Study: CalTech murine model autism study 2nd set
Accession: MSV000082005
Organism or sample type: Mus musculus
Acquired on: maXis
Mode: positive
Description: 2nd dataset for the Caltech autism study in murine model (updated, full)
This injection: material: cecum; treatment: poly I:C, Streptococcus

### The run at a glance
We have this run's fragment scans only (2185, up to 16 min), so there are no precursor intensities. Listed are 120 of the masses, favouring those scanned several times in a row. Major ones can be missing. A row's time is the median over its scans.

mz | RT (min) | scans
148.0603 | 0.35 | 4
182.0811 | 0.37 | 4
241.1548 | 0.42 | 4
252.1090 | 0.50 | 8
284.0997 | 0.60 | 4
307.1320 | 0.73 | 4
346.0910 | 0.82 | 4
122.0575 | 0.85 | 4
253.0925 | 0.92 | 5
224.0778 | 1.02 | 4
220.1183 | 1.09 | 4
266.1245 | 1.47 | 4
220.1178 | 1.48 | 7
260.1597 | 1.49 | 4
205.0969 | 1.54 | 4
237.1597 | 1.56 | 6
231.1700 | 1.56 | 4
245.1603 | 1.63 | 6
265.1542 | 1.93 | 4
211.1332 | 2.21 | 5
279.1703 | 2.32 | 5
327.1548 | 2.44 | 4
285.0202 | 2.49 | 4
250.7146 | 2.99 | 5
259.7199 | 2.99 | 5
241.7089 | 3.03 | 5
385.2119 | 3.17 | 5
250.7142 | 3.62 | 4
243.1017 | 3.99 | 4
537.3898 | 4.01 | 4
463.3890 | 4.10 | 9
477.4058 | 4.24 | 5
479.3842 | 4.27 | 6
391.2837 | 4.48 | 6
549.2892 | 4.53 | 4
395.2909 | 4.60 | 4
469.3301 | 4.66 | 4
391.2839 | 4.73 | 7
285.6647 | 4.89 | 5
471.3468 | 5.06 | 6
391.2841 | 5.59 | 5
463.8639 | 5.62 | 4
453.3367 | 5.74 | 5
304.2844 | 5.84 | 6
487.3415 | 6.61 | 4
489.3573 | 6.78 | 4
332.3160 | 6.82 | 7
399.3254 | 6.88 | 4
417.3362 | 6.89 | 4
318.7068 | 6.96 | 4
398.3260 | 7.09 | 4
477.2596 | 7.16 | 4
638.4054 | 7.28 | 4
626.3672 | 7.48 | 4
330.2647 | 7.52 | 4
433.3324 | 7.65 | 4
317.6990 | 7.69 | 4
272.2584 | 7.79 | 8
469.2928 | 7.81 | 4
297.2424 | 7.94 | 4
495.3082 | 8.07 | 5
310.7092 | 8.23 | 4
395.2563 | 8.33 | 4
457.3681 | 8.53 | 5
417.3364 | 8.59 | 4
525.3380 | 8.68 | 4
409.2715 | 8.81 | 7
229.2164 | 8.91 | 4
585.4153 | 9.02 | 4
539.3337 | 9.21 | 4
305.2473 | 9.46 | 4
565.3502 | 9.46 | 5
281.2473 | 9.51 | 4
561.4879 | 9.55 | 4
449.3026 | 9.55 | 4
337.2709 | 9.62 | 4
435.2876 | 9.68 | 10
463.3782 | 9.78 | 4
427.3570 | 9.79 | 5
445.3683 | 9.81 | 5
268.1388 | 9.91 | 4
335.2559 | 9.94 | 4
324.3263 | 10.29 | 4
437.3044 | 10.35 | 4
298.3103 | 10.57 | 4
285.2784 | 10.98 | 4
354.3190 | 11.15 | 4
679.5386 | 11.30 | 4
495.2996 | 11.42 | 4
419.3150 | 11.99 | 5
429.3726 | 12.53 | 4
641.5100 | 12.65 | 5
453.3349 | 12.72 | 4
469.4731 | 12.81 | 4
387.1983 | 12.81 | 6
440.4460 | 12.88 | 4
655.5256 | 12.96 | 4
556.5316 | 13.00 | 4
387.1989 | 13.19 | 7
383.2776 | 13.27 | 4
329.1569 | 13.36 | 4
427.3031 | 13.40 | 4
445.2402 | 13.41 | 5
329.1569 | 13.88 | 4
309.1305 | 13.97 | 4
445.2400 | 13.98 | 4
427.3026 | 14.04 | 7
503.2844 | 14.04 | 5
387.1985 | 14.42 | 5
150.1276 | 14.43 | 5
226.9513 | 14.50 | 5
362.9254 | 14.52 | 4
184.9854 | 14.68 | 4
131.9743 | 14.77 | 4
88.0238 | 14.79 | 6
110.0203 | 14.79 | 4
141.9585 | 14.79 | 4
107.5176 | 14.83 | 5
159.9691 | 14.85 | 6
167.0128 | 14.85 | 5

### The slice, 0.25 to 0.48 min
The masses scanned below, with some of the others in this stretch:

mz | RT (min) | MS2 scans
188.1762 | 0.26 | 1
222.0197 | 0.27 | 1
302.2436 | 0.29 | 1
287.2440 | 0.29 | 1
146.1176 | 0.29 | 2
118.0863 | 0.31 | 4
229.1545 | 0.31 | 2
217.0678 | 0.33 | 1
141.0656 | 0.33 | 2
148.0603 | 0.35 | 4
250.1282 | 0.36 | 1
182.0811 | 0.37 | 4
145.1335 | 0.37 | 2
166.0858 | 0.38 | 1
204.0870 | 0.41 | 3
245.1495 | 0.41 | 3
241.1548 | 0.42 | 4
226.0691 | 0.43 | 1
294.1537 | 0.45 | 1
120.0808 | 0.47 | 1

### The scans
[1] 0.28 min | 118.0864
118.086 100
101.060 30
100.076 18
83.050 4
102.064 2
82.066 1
Ion formula C5H12NO2+; adduct and structure open.
Annotated peaks:
m/z 118.086 C5H12NO2+ precursor
m/z 101.060 C5H9O2+ (NH3 lost)
m/z 100.076 C5H10NO+ (H2O lost)
m/z 83.050 C5H7O+ (H2O + NH3 lost)

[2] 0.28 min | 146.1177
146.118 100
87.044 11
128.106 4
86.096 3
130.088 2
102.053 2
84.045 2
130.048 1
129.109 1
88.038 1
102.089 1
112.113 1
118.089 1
Ion formula C7H16NO2+; adduct and structure open.
Annotated peaks:
m/z 146.118 C7H16NO2+ precursor
m/z 128.106 C7H14NO+ (H2O lost)
m/z 87.044 C4H7O2+ (C3H9N lost)
m/z 86.096 C5H12N+ (C2H4O2 lost)
m/z 84.045 C4H6NO+

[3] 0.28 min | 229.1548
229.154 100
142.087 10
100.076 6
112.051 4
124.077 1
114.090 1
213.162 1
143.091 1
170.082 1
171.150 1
C11H21N2O3+; most likely C11H20N2O3 as [M+H]+. No structure assigned.
Annotated peaks:
m/z 229.154 C11H21N2O3+ precursor
m/z 171.150 C9H19N2O+ (C2H2O2 lost)
m/z 170.082 C8H12NO3+ (C3H9N lost)
m/z 142.087 C7H12NO2+ (C4H9NO lost)
m/z 114.090 C6H12NO+ (C5H9NO2 lost)
m/z 100.076 C5H10NO+ (C6H11NO2 lost)

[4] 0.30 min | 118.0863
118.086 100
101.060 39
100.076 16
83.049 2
Ion formula C5H12NO2+; adduct and structure open.
Annotated peaks:
m/z 118.086 C5H12NO2+ precursor
m/z 101.060 C5H9O2+ (NH3 lost)
m/z 100.076 C5H10NO+ (H2O lost)
m/z 83.049 C5H7O+ (H2O + NH3 lost)

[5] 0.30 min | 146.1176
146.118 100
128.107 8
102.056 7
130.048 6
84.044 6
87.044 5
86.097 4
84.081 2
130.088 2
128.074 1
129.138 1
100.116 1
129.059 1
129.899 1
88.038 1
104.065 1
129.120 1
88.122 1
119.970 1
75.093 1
Ion formula C7H16NO2+; adduct and structure open.
Annotated peaks:
m/z 146.118 C7H16NO2+ precursor
m/z 130.088 C6H12NO2+ (CH4 lost)
m/z 128.107 C7H14NO+ (H2O lost)
m/z 102.056 C4H8NO2+ (C3H8 lost)
m/z 87.044 C4H7O2+ (C3H9N lost)
m/z 86.097 C5H12N+ (C2H4O2 lost)
m/z 84.081 C5H10N+ (C2H6O2 lost)
m/z 84.044 C4H6NO+

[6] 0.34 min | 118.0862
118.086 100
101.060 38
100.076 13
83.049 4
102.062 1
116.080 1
Ion formula C5H12NO2+; adduct and structure open.
Annotated peaks:
m/z 101.060 C5H9O2+ (NH3 lost)
m/z 100.076 C5H10NO+ (H2O lost)
m/z 83.049 C5H7O+ (H2O + NH3 lost)

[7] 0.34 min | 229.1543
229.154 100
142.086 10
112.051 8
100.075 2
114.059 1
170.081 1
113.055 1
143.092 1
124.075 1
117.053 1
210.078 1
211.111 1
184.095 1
Ion formula C11H21N2O3+; adduct and structure open.
Annotated peaks:
m/z 229.154 C11H21N2O3+ precursor
m/z 170.081 C8H12NO3+ (C3H9N lost)
m/z 142.086 C7H12NO2+ (C4H9NO lost)
m/z 124.075 C7H10NO+ (C4H11NO2 lost)
m/z 100.075 C5H10NO+ (C6H11NO2 lost)

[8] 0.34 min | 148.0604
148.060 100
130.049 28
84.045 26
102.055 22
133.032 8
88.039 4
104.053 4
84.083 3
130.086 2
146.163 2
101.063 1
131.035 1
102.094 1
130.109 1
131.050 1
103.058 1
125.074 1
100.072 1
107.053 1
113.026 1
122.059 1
C5H9NO4, seen as [M+H]+; assigned to glutamic acid, NC(CCC(=O)O)C(=O)O. Likely class: Carboxylic acids and derivatives.
Annotated peaks:
m/z 148.060 C5H10NO4+ precursor
m/z 131.035 C5H7O4+ (NH3 lost)
m/z 130.049 C5H8NO3+ (H2O lost)
m/z 102.055 C4H8NO2+ (CH2O2 lost)
m/z 88.039 C3H6NO2+ (C2H4O2 lost)
m/z 84.045 C4H6NO+ (CH2O2 + H2O lost)
Candidates for C5H9NO4 [M+H]+, with the chance of each:
94% glutamic acid, NC(CCC(=O)O)C(=O)O
6% not listed

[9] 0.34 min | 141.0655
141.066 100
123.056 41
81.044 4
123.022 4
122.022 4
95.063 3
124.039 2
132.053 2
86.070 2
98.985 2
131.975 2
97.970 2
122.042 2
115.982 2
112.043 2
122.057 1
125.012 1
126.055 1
C6H9N2O2+; most likely C6H8N2O2 as [M+H]+. No structure assigned. A better scan would help confirm this.
Annotated peaks:
m/z 141.066 C6H9N2O2+ precursor
m/z 124.039 C6H6NO2+ (NH3 lost)
m/z 123.056 C6H7N2O+ (H2O lost)
m/z 81.044 C4H5N2+ (C2H4O2 lost)
Candidates for C6H8N2O2 [M+H]+, with the chance of each:
19% Methylimidazoleacetic acid, Cn1cnc(CC(=O)O)c1
4% 5-amino-4-methylidene-2,3-dihydropyrrole-2-carboxylic acid, C=C1CC(C(=O)O)N=C1N
77% not listed

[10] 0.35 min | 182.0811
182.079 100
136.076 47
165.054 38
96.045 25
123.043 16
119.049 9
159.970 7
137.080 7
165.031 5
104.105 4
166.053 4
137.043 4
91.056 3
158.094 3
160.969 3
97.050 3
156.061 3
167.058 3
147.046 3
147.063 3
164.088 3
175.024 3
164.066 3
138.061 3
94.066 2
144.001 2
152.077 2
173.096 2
Neutral losses: NH3 to 165.054, CH2O2 to 136.076. Formula candidates: C9H12NO3+, score 0.91. If right, neutral C9H11NO3, [M+H]+. Under C9H12NO3+: assigned ions: 165.054 C9H9O3+, 136.076 C8H10NO+, 119.049 C8H7O+, 96.045 C5H6NO+, 94.066 C6H8N+.

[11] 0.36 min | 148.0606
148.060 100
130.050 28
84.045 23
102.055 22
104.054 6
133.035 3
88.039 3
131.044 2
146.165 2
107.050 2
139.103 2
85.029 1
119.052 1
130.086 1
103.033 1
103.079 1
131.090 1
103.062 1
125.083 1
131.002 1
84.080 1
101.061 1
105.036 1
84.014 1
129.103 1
C5H9NO4, seen as [M+H]+; assigned to glutamic acid, NC(CCC(=O)O)C(=O)O. Likely class: Carboxylic acids and derivatives.
Annotated peaks:
m/z 148.060 C5H10NO4+ precursor
m/z 130.050 C5H8NO3+ (H2O lost)
m/z 102.055 C4H8NO2+ (CH2O2 lost)
m/z 88.039 C3H6NO2+ (C2H4O2 lost)
m/z 85.029 C4H5O2+ (CH5NO2 lost)
m/z 84.045 C4H6NO+ (CH2O2 + H2O lost)
Candidates for C5H9NO4 [M+H]+, with the chance of each:
93% glutamic acid, NC(CCC(=O)O)C(=O)O
7% not listed

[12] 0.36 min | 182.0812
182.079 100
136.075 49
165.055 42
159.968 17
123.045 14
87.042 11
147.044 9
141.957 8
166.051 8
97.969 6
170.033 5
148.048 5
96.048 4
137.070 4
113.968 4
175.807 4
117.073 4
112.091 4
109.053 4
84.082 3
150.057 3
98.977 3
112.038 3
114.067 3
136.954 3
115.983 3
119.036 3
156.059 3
Neutral losses: NH3 to 165.055, H2O + NH3 to 147.044, CH2O2 to 136.075. By mass alone: 123.045 C7H7O2+, 84.082 C5H10N+.

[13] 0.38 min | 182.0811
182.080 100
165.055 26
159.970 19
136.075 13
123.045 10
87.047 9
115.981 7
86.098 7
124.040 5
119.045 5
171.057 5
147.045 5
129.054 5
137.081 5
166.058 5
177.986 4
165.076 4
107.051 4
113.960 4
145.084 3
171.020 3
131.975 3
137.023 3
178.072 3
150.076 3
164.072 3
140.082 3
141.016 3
C9H12NO3+; most likely C9H11NO3 as [M+H]+. No structure assigned.

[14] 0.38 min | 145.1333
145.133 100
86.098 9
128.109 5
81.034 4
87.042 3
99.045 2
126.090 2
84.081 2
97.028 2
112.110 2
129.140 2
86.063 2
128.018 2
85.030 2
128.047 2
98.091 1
C7H17N2O+; most likely C7H16N2O as [M+H]+. No structure assigned.

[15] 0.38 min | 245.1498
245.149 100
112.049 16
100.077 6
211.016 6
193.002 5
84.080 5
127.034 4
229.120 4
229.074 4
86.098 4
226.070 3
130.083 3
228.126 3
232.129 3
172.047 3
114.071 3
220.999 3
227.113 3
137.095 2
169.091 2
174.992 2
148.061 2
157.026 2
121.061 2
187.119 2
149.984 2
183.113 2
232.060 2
By mass alone: 100.077 C5H10NO+, 84.080 C5H10N+.

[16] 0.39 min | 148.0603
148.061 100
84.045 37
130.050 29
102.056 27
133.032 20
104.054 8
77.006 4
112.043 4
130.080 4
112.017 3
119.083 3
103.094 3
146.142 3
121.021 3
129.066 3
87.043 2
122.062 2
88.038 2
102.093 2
[M+H]+ of C5H9NO4, probably glutamic acid, NC(CCC(=O)O)C(=O)O. Likely class: Carboxylic acids and derivatives. A better scan would help confirm this.
Annotated peaks:
m/z 148.061 C5H10NO4+ precursor
m/z 130.050 C5H8NO3+ (H2O lost)
m/z 102.056 C4H8NO2+ (CH2O2 lost)
m/z 84.045 C4H6NO+ (CH2O2 + H2O lost)
Candidates for C5H9NO4 [M+H]+, with the chance of each:
86% glutamic acid, NC(CCC(=O)O)C(=O)O
14% not listed

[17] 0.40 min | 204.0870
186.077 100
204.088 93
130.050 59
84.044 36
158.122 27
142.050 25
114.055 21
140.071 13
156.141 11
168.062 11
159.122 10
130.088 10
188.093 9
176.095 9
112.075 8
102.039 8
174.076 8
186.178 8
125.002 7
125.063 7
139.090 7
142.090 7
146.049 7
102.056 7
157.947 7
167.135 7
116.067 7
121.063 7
Ion formula C8H14NO5+; adduct and structure open.
Annotated peaks:
m/z 204.088 C8H14NO5+ precursor
m/z 186.077 C8H12NO4+ (H2O lost)
m/z 174.076 C7H12NO4+ (CH2O lost)
m/z 142.050 C6H8NO3+ (C2H6O2 lost)
m/z 140.071 C7H10NO2+ (CH2O2 + H2O lost)
m/z 130.050 C5H8NO3+ (C3H6O2 lost)
m/z 114.055 C5H8NO2+ (C3H6O3 lost)
m/z 112.075 C6H10NO+ (C2H4O4 lost)
m/z 102.056 C4H8NO2+ (C4H6O3 lost)
m/z 84.044 C4H6NO+ (C4H8O4 lost)

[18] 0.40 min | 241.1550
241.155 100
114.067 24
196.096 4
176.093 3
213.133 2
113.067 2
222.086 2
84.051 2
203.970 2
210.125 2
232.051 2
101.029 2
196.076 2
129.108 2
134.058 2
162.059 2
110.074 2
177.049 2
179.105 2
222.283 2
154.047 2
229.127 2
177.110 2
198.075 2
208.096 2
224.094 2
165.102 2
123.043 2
Best ion formula, uncertain: C12H21N2O3+.
Annotated peaks:
m/z 241.155 C12H21N2O3+ precursor
m/z 196.096 C10H14NO3+ (C2H7N lost)
m/z 176.093 C10H12N2O+•
m/z 165.102 C9H13N2O+ (C3H8O2 lost)
m/z 123.043 C7H7O2+ (C5H14N2O lost)

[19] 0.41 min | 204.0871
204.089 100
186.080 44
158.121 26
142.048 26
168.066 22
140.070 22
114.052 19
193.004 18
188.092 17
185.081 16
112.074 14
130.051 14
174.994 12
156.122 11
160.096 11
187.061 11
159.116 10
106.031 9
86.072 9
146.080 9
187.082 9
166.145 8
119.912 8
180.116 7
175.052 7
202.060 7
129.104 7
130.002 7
C8H14NO5+; most likely C8H13NO5 as [M+H]+. No structure assigned.

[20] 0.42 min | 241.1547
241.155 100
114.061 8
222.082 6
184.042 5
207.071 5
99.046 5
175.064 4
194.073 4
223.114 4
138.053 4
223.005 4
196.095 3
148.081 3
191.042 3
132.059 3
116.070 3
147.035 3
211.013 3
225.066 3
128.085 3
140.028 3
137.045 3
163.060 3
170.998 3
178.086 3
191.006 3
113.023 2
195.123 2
By mass alone: 116.070 C5H10NO2+, 113.023 C5H5O3+.

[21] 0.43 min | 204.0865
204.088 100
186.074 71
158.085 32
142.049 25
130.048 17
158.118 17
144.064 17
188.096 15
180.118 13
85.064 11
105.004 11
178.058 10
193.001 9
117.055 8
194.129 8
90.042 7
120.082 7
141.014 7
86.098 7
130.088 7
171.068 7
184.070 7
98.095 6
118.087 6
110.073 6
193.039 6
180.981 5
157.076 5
Ion formula C8H14NO5+; adduct and structure open. A better scan would help confirm this.

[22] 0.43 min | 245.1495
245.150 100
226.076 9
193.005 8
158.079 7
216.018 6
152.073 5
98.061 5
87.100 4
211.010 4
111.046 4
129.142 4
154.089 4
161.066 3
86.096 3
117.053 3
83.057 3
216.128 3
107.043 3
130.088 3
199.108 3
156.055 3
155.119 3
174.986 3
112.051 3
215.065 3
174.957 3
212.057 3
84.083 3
Neutral losses: C2H6O to 199.108. By mass alone: 98.061 C5H8NO+, 86.096 C5H12N+.

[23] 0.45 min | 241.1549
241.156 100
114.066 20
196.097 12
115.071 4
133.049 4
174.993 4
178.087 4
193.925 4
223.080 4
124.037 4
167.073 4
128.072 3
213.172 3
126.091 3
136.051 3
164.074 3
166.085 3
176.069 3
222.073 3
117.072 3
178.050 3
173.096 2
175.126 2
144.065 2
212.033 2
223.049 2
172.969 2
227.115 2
Neutral losses: C2H7N to 196.097. By mass alone: 128.072 C6H10NO2+.

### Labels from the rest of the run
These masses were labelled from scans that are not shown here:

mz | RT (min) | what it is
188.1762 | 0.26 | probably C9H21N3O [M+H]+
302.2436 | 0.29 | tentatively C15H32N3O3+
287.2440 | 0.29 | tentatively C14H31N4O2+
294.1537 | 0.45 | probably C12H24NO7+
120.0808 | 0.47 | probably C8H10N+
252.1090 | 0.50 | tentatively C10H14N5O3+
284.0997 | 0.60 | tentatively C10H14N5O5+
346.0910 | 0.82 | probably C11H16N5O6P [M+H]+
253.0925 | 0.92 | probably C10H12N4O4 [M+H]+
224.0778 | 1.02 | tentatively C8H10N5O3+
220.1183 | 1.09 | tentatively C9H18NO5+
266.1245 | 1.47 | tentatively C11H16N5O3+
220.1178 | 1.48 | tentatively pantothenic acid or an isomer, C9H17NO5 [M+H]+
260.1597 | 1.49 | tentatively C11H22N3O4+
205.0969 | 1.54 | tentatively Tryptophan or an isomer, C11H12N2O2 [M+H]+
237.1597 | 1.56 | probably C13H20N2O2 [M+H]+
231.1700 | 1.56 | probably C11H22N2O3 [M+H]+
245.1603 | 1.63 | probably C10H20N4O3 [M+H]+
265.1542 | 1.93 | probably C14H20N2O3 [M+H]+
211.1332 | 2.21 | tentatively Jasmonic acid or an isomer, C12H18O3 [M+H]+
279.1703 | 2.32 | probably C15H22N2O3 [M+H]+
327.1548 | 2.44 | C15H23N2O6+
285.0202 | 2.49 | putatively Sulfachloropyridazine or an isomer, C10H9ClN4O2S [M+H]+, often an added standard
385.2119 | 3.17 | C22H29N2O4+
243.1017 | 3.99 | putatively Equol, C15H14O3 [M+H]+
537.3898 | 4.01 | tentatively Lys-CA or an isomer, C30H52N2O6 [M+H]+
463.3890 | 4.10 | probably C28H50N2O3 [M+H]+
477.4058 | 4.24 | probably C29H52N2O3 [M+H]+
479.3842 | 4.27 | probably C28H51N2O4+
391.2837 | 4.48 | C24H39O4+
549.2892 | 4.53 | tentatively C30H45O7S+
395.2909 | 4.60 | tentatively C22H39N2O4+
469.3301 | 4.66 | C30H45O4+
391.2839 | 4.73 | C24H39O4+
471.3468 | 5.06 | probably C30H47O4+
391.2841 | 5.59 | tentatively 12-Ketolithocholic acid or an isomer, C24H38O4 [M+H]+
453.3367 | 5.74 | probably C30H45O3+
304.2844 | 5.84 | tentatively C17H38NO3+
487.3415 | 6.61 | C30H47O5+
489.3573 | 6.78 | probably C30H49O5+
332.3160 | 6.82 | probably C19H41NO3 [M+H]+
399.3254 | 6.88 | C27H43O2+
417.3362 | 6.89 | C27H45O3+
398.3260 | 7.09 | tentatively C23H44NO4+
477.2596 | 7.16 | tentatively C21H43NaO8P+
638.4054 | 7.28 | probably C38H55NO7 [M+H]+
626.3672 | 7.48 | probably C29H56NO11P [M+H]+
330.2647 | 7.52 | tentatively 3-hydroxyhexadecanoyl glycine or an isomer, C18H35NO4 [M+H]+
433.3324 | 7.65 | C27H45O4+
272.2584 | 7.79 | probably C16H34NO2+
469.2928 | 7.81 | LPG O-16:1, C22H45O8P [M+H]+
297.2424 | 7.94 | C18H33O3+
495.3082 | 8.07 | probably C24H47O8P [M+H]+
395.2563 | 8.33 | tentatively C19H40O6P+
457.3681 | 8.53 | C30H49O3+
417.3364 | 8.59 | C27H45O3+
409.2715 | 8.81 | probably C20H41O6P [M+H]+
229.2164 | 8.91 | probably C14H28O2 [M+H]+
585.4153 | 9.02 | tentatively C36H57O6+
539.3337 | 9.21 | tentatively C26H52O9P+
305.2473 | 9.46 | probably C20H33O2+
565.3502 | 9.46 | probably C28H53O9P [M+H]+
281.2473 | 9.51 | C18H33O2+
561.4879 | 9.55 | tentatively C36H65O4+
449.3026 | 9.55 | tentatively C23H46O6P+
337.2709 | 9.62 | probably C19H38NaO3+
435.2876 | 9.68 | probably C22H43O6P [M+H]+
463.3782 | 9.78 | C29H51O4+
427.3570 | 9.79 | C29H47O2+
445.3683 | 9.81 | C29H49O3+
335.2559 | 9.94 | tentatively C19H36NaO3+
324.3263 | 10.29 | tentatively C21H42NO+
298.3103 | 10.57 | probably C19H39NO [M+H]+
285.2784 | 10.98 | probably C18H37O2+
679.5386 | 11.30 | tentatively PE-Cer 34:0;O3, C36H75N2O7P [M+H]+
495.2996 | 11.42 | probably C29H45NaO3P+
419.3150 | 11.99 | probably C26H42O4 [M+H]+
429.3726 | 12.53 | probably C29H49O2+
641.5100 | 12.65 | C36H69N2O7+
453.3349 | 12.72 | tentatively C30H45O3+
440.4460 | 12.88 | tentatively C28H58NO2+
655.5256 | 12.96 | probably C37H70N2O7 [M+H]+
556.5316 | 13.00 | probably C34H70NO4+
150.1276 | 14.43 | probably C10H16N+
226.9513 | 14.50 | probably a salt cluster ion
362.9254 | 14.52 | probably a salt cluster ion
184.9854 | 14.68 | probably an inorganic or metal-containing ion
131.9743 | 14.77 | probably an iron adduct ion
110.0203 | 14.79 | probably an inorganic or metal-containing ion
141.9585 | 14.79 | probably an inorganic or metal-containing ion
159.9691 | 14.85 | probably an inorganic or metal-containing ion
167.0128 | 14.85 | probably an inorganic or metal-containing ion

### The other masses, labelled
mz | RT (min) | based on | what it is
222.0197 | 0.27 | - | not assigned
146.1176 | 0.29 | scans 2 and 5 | C7H16NO2+
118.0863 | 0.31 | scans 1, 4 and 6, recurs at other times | C5H12NO2+ (perhaps background, or a peak's tail)
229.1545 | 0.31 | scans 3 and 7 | probably C11H20N2O3 [M+H]+
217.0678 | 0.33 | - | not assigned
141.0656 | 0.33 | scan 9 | probably C6H8N2O2 [M+H]+
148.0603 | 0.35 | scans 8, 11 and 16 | glutamic acid, C5H9NO4 [M+H]+
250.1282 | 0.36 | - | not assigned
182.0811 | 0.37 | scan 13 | probably C9H11NO3 [M+H]+
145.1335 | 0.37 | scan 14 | probably C7H16N2O [M+H]+
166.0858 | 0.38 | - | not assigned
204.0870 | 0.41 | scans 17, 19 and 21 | probably C8H13NO5 [M+H]+
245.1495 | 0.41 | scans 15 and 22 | not assigned
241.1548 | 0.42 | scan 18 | tentatively C12H21N2O3+
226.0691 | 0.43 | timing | probably [M+Na]+ of the molecule that gives 204.0870 (C8H13NO5)
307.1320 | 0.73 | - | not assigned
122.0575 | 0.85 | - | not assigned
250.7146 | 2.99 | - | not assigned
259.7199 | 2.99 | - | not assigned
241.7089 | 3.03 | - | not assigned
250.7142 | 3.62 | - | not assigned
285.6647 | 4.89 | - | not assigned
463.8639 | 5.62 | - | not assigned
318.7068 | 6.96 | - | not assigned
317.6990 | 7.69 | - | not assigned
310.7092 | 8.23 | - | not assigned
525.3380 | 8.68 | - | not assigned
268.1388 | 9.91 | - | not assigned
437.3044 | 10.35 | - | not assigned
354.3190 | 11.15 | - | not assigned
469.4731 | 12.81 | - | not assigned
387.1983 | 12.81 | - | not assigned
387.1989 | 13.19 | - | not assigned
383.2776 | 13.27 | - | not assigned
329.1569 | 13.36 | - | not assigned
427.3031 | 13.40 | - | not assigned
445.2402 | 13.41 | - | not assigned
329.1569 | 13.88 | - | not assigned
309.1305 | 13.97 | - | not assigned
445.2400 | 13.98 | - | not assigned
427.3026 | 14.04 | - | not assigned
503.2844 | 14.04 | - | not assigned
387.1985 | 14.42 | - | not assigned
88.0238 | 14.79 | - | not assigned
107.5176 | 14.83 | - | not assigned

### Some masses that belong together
- At 0.41 min, 2 masses probably come from one molecule, C8H13NO5: 204.0870 [M+H]+ and 226.0691 [M+Na]+.